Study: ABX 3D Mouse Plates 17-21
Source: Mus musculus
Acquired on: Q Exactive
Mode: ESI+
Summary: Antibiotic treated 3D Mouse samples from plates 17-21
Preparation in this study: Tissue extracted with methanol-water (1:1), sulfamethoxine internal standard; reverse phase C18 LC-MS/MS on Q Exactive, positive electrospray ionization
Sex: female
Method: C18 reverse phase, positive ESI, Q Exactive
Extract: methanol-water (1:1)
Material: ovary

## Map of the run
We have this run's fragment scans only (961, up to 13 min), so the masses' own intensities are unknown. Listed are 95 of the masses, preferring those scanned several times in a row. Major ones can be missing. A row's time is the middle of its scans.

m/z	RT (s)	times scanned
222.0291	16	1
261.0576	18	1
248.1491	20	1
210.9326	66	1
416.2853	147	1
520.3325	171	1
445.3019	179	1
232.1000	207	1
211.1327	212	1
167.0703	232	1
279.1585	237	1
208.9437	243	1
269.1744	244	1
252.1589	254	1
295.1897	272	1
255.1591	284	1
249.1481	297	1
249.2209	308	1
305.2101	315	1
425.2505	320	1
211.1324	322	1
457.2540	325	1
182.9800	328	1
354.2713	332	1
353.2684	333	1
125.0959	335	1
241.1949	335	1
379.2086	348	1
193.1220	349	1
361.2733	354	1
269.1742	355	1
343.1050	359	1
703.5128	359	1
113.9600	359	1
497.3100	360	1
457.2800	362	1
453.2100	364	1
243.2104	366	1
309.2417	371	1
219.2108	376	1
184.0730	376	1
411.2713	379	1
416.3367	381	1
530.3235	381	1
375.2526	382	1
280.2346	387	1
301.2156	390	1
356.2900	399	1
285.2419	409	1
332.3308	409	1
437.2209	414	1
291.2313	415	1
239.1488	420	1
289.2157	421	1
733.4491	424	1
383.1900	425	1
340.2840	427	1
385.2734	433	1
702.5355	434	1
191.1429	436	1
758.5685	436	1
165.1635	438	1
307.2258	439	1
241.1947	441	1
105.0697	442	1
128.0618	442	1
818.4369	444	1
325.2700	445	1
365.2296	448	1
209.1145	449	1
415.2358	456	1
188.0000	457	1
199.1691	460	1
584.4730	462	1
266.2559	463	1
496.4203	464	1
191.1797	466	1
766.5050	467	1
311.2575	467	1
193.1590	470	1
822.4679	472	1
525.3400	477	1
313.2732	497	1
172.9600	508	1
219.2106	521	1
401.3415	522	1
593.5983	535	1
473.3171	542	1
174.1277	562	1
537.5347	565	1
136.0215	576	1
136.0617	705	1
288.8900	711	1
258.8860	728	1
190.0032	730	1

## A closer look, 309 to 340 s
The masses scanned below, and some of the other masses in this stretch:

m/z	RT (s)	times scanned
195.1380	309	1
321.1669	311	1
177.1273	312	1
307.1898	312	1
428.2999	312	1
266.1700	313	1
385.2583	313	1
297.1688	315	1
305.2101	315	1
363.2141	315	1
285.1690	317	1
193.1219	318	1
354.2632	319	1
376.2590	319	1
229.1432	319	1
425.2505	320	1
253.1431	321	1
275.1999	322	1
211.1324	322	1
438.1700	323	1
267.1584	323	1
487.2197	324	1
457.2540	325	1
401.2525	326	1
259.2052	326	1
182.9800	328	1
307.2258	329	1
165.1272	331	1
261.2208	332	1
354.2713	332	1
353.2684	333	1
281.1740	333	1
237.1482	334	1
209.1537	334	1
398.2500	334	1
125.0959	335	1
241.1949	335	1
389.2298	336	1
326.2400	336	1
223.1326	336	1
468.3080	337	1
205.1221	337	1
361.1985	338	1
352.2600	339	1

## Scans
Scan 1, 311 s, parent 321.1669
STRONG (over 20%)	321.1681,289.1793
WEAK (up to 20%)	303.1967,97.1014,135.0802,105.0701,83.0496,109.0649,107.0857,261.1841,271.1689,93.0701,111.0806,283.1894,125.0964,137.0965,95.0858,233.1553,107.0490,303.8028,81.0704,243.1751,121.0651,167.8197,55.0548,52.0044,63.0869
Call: Best ion formula, uncertain: C16H26NaO5+. Another ion of the same compound would help confirm this.

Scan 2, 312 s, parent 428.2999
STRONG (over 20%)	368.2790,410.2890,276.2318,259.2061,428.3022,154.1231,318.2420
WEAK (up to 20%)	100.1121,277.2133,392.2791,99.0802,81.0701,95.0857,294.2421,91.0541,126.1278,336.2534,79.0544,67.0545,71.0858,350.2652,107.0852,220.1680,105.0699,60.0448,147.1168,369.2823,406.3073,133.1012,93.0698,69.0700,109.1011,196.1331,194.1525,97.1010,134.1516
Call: Ion formula C23H42NO6+; adduct and structure open.
Peak assignments:
- 428.3022 C23H42NO6+ (precursor)
- 410.2890 C23H40NO5+ (loss of H2O)
- 392.2791 C23H38NO4+ (loss of 2 H2O)
- 368.2790 C21H38NO4+ (loss of C2H4O2)
- 336.2534 C20H34NO3+ (loss of C3H8O3)
- 318.2420 C20H32NO2+
- 294.2421 C18H32NO2+
- 276.2318 C18H30NO+
- 196.1331 C11H18NO2+
- 154.1231 C9H16NO+
- 147.1168 C11H15+
- 133.1012 C10H13+
- 126.1278 C8H16N+
- 109.1011 C8H13+
- 107.0852 C8H11+
- 105.0699 C8H9+
- 100.1121 C6H14N+
- 99.0802 C6H11O+
- 97.1010 C7H13+
- 95.0857 C7H11+
- 93.0698 C7H9+
- 91.0541 C7H7+
- 81.0701 C6H9+
- 79.0544 C6H7+
- 71.0858 C5H11+
- 69.0700 C5H9+
- 67.0545 C5H7+
- 60.0448 C2H6NO+

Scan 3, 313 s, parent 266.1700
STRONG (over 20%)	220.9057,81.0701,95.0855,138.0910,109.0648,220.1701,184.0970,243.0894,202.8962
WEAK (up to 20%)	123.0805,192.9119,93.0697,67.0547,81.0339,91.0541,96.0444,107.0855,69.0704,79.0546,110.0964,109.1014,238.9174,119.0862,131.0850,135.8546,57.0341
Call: Low-mass fragments fit 131.0850 C10H11+, 110.0964 C7H12N+, 109.1014 C8H13+, 107.0855 C8H11+, 95.0855 C7H11+, 93.0697 C7H9+, 91.0541 C7H7+, 81.0701 C6H9+, 79.0546 C6H7+, 67.0547 C5H7+. No formula scored well. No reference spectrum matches.

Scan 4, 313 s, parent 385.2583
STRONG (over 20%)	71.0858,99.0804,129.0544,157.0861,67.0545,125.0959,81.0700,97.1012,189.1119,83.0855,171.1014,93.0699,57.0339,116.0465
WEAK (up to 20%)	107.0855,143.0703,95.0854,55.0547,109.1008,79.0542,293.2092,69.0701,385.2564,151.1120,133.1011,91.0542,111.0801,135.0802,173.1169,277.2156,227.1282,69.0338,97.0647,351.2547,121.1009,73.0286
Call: Best ion formula, uncertain: C21H37O6+.
Peak assignments:
- 385.2564 C21H37O6+ (precursor)
- 277.2156 C18H29O2+
- 227.1282 C12H19O4+
- 189.1119 C9H17O4+
- 173.1169 C9H17O3+
- 171.1014 C9H15O3+
- 157.0861 C8H13O3+
- 151.1120 C10H15O+
- 143.0703 C7H11O3+
- 135.0802 C9H11O+
- 133.1011 C10H13+
- 129.0544 C6H9O3+
- 125.0959 C8H13O+
- 121.1009 C9H13+
- 111.0801 C7H11O+
- 109.1008 C8H13+
- 107.0855 C8H11+
- 99.0804 C6H11O+
- 97.1012 C7H13+
- 97.0647 C6H9O+
- 95.0854 C7H11+
- 93.0699 C7H9+
- 91.0542 C7H7+
- 83.0855 C6H11+
- 81.0700 C6H9+
- 79.0542 C6H7+
- 73.0286 C3H5O2+
- 71.0858 C5H11+
- 69.0701 C5H9+
- 69.0338 C4H5O+
- 67.0545 C5H7+
- 57.0339 C3H5O+
- 55.0547 C4H7+

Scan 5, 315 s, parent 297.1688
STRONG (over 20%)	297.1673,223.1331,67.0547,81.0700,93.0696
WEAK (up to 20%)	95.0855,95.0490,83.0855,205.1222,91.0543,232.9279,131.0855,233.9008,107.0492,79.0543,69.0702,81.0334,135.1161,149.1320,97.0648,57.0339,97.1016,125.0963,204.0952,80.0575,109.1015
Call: Mass differences fit C6H10O5 to 135.1161. Tentative formulas, best first: C16H25O5+ 0.69. If right, neutral C16H24O5, [M+H]+. Assuming C16H25O5+: assigned product ions: 223.1331 C13H19O3+, 205.1222 C13H17O2+, 149.1320 C11H17+, 135.1161 C10H15+, 131.0855 C10H11+, 125.0963 C8H13O+, 109.1015 C8H13+, 107.0492 C7H7O+, 97.1016 C7H13+, 97.0648 C6H9O+, 95.0855 C7H11+, 95.0490 C6H7O+, 93.0696 C7H9+, 91.0543 C7H7+, 83.0855 C6H11+, 81.0700 C6H9+, 81.0334 C5H5O+, 79.0543 C6H7+, 69.0702 C5H9+, 67.0547 C5H7+, 57.0339 C3H5O+. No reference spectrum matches.

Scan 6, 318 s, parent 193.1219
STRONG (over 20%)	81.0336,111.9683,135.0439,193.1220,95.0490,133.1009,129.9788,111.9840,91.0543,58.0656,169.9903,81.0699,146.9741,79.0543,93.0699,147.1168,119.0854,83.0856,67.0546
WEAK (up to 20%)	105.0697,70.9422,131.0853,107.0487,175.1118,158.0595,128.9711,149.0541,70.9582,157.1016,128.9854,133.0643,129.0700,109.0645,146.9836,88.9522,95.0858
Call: Ion formula C12H17O2+; adduct and structure open.
Peak assignments:
- 193.1220 C12H17O2+ (precursor)
- 175.1118 C12H15O+ (loss of H2O)
- 157.1016 C12H13+ (loss of 2 H2O)
- 147.1168 C11H15+ (loss of CH2O2)
- 135.0439 C8H7O2+ (loss of C4H10)
- 133.1009 C10H13+ (loss of C2H4O2)
- 133.0643 C9H9O+ (loss of C3H8O)
- 131.0853 C10H11+ (loss of C2H6O2)
- 129.0700 C10H9+
- 119.0854 C9H11+ (loss of C3H6O2)
- 109.0645 C7H9O+ (loss of C5H8O)
- 107.0487 C7H7O+ (loss of C5H10O)
- 105.0697 C8H9+ (loss of C4H8O2)
- 95.0858 C7H11+ (loss of C5H6O2)
- 95.0490 C6H7O+ (loss of C6H10O)
- 93.0699 C7H9+
- 91.0543 C7H7+
- 83.0856 C6H11+
- 81.0699 C6H9+
- 81.0336 C5H5O+
- 79.0543 C6H7+
- 67.0546 C5H7+
Possible structures for C12H18O3 [M+H-H2O]+ (probability):
- 2-furan-octanoic acid, O=C(O)CCCCCCCc1ccco1, p=46%
- Jasmonic acid, CCC=CCC1C(=O)CCC1CC(=O)O, p=5%
- none of these, p=49%

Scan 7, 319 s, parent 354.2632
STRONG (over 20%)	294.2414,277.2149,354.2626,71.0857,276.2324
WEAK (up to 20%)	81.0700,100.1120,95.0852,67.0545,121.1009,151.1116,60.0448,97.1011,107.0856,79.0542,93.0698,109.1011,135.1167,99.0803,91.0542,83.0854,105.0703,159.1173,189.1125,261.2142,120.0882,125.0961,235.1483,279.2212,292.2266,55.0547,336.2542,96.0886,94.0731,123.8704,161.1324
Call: Ion formula C20H36NO4+; adduct and structure open.
Peak assignments:
- 354.2626 C20H36NO4+ (precursor)
- 336.2542 C20H34NO3+ (loss of H2O)
- 292.2266 C18H30NO2+ (loss of C2H6O2)
- 276.2324 C18H30NO+ (loss of C2H6O3)
- 189.1125 C9H17O4+
- 161.1324 C12H17+
- 159.1173 C12H15+
- 151.1116 C10H15O+
- 135.1167 C10H15+
- 125.0961 C8H13O+
- 121.1009 C9H13+
- 109.1011 C8H13+
- 107.0856 C8H11+
- 105.0703 C8H9+
- 100.1120 C6H14N+
- 99.0803 C6H11O+
- 97.1011 C7H13+
- 95.0852 C7H11+
- 93.0698 C7H9+
- 91.0542 C7H7+
- 83.0854 C6H11+
- 81.0700 C6H9+
- 79.0542 C6H7+
- 71.0857 C5H11+
- 67.0545 C5H7+
- 60.0448 C2H6NO+
- 55.0547 C4H7+

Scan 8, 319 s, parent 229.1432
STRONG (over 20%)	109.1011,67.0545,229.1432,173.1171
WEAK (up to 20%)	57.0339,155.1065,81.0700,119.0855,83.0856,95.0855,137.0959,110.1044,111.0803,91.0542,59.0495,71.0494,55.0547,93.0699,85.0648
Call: Ion C12H21O4+, likely [M+H]+ of C12H20O4; structure open.
Peak assignments:
- 229.1432 C12H21O4+ (precursor)
- 173.1171 C9H17O3+ (loss of C3H4O)
- 155.1065 C9H15O2+ (loss of C3H6O2)
- 137.0959 C9H13O+ (loss of C3H8O3)
- 119.0855 C9H11+
- 109.1011 C8H13+
- 95.0855 C7H11+
- 83.0856 C6H11+
- 81.0700 C6H9+
- 67.0545 C5H7+
- 57.0339 C3H5O+

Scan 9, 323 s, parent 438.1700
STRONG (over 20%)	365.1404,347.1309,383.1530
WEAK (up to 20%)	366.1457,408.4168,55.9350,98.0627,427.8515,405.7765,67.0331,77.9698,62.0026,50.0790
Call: Tentative formulas, best first: C25H25FNO5+ 0.31. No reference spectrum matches.

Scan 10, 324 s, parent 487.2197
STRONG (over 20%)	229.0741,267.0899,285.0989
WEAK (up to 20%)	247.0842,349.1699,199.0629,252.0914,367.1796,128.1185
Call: Low-mass fragments fit 128.1185 C6H14N3+. Tentative formulas, best first: C27H32N2NaO5+ 0.23. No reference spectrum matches.

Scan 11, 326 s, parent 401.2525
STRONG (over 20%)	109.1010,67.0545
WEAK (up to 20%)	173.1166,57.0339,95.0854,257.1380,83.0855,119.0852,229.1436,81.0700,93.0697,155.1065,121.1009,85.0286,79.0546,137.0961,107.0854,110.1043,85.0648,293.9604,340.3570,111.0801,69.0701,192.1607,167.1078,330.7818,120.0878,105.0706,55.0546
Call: Ion C21H37O7+, likely [M+H]+ of C21H36O7; structure open.
Peak assignments:
- 257.1380 C13H21O5+
- 229.1436 C12H21O4+
- 173.1166 C9H17O3+
- 155.1065 C9H15O2+
- 137.0961 C9H13O+
- 121.1009 C9H13+
- 119.0852 C9H11+
- 109.1010 C8H13+
- 107.0854 C8H11+
- 95.0854 C7H11+
- 93.0697 C7H9+
- 85.0648 C5H9O+
- 85.0286 C4H5O2+
- 83.0855 C6H11+
- 81.0700 C6H9+
- 79.0546 C6H7+
- 67.0545 C5H7+
- 57.0339 C3H5O+

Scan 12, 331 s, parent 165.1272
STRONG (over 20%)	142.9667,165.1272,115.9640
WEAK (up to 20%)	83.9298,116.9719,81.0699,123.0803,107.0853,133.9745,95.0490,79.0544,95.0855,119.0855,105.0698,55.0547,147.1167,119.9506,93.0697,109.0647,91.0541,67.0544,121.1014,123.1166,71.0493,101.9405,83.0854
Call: Best ion formula, uncertain: C11H17O+. Much of the strong signal is not assigned to this ion.

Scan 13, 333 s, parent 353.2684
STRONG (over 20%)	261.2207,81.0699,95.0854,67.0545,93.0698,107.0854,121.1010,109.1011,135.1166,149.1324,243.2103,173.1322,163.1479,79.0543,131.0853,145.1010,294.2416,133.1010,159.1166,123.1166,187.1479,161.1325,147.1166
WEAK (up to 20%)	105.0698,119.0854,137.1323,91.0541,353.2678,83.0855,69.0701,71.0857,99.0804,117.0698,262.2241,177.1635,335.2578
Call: Tentatively the lipid MG 18:3 (C21H36O4, [M+H]+).
Peak assignments:
- 353.2678 C21H37O4+ (precursor)
- 335.2578 C21H35O3+ (loss of H2O)
- 261.2207 C18H29O+ (loss of C3H8O3)
- 243.2103 C18H27+
- 187.1479 C14H19+
- 177.1635 C13H21+
- 173.1322 C13H17+
- 163.1479 C12H19+
- 161.1325 C12H17+
- 159.1166 C12H15+
- 149.1324 C11H17+
- 147.1166 C11H15+
- 145.1010 C11H13+
- 137.1323 C10H17+
- 135.1166 C10H15+
- 133.1010 C10H13+
- 131.0853 C10H11+
- 123.1166 C9H15+
- 121.1010 C9H13+
- 119.0854 C9H11+
- 117.0698 C9H9+
- 109.1011 C8H13+
- 107.0854 C8H11+
- 105.0698 C8H9+
- 99.0804 C6H11O+
- 95.0854 C7H11+
- 93.0698 C7H9+
- 91.0541 C7H7+
- 83.0855 C6H11+
- 81.0699 C6H9+
- 79.0543 C6H7+
- 71.0857 C5H11+
- 69.0701 C5H9+
- 67.0545 C5H7+

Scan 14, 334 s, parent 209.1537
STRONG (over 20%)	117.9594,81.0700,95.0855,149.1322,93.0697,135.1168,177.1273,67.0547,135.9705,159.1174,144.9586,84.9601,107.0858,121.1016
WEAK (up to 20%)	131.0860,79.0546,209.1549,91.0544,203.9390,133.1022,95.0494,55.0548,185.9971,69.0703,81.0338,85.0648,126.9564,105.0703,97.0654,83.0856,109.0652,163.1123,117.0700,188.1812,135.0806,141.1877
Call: Best ion formula, uncertain: C13H21O2+. The call may need more than this one scan.
Peak assignments:
- 209.1549 C13H21O2+ (precursor)
- 177.1273 C12H17O+ (loss of CH4O)
- 163.1123 C11H15O+ (loss of C2H6O)
- 159.1174 C12H15+
- 149.1322 C11H17+ (loss of C2H4O2)
- 135.1168 C10H15+ (loss of C3H6O2)
- 135.0806 C9H11O+ (loss of C4H10O)
- 131.0860 C10H11+
- 121.1016 C9H13+ (loss of C4H8O2)
- 109.0652 C7H9O+
- 107.0858 C8H11+
- 105.0703 C8H9+
- 97.0654 C6H9O+
- 95.0855 C7H11+
- 95.0494 C6H7O+
- 93.0697 C7H9+
- 91.0544 C7H7+
- 85.0648 C5H9O+
- 83.0856 C6H11+
- 81.0700 C6H9+
- 81.0338 C5H5O+
- 79.0546 C6H7+
- 69.0703 C5H9+
- 67.0547 C5H7+
- 55.0548 C4H7+

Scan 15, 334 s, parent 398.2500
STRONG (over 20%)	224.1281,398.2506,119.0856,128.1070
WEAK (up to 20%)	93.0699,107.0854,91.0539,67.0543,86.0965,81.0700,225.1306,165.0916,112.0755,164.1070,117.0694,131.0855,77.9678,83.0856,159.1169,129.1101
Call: Low-mass fragments fit 164.1070 C10H14NO+, 159.1169 C12H15+, 131.0855 C10H11+, 128.1070 C7H14NO+, 119.0856 C9H11+, 117.0694 C9H9+, 112.0755 C6H10NO+, 107.0854 C8H11+, 93.0699 C7H9+, 91.0539 C7H7+, 86.0965 C5H12N+, 83.0856 C6H11+, 81.0700 C6H9+, 67.0543 C5H7+. No formula scored well. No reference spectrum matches.

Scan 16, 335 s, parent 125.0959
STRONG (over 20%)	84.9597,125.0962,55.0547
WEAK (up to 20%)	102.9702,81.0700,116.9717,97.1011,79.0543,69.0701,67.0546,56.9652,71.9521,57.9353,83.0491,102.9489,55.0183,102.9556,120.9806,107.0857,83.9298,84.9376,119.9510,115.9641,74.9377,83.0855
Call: Ion formula C8H13O+; adduct and structure open. Much of the strong signal is not assigned to this ion.

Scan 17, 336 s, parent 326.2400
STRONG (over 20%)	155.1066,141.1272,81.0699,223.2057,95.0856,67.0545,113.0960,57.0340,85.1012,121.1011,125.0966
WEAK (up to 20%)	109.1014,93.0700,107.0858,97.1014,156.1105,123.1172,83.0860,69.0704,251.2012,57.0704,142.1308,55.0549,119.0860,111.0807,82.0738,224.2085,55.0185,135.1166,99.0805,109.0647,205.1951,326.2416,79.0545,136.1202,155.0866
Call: Low-mass fragments fit 141.1272 C9H17O+, 125.0966 C8H13O+, 123.1172 C9H15+, 121.1011 C9H13+, 119.0860 C9H11+, 113.0960 C7H13O+, 111.0807 C7H11O+, 109.1014 C8H13+, 109.0647 C7H9O+, 107.0858 C8H11+, 99.0805 C6H11O+, 97.1014 C7H13+, 95.0856 C7H11+, 93.0700 C7H9+, 85.1012 C6H13+, 83.0860 C6H11+, 81.0699 C6H9+, 67.0545 C5H7+, 57.0704 C4H9+, 57.0340 C3H5O+. No formula scored well. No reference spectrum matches.

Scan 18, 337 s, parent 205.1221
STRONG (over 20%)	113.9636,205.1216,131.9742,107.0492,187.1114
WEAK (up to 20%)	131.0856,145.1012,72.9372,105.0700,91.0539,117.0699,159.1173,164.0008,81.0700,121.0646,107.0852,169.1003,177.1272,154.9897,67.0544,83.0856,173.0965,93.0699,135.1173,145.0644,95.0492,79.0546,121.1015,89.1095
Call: Ion formula C13H17O2+; adduct and structure open.

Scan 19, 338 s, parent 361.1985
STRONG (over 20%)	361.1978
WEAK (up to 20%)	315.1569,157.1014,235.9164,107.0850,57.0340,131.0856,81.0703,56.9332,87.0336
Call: Best ion formula, uncertain: C19H30NaO5+.
Peak assignments:
- 361.1978 C19H30NaO5+ (precursor)
- 315.1569 C17H24NaO4+ (loss of C2H6O)
- 157.1014 C12H13+
- 131.0856 C10H11+
- 107.0850 C8H11+
- 81.0703 C6H9+
- 57.0340 C3H5O+

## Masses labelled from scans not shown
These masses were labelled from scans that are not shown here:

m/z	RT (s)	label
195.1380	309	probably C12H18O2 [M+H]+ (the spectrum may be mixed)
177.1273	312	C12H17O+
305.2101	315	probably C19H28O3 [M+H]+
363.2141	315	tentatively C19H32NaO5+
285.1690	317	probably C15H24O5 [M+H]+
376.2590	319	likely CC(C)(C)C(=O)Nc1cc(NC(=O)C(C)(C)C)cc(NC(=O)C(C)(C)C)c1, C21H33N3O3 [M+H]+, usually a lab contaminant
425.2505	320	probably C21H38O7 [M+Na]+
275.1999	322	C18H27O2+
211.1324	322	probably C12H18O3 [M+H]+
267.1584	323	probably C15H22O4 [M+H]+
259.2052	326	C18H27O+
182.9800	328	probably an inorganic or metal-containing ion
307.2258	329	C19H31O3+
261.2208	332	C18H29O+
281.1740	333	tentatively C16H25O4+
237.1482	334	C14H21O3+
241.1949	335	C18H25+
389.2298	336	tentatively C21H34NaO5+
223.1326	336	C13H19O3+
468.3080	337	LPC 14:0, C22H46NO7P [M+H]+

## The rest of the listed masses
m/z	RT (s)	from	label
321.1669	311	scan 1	tentatively C16H26NaO5+
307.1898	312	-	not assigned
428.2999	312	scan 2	C23H42NO6+
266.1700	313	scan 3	not assigned
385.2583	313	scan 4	tentatively C21H37O6+
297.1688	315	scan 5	not assigned
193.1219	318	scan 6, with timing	probably [M+H-H2O]+ of the molecule that gives 211.1324 (C12H18O3)
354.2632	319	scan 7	C20H36NO4+
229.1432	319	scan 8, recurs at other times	probably C12H20O4 [M+H]+ (perhaps background, or a peak's tail)
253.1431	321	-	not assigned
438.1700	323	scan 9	not assigned
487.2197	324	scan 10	not assigned
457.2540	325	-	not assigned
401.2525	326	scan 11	probably C21H36O7 [M+H]+
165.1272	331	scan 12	tentatively C11H17O+ (the spectrum may be mixed)
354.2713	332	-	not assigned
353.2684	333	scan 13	tentatively MG 18:3, C21H36O4 [M+H]+
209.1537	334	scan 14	tentatively C13H21O2+
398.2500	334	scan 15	not assigned
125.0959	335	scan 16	probably C8H13O+ (the spectrum may be mixed)
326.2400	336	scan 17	not assigned
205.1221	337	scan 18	probably C13H17O2+
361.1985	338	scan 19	tentatively C19H30NaO5+
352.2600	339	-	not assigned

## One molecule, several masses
- At 322 s, 2 masses probably come from one molecule, C12H18O3: 211.1324 [M+H]+ and 193.1219 [M+H-H2O]+.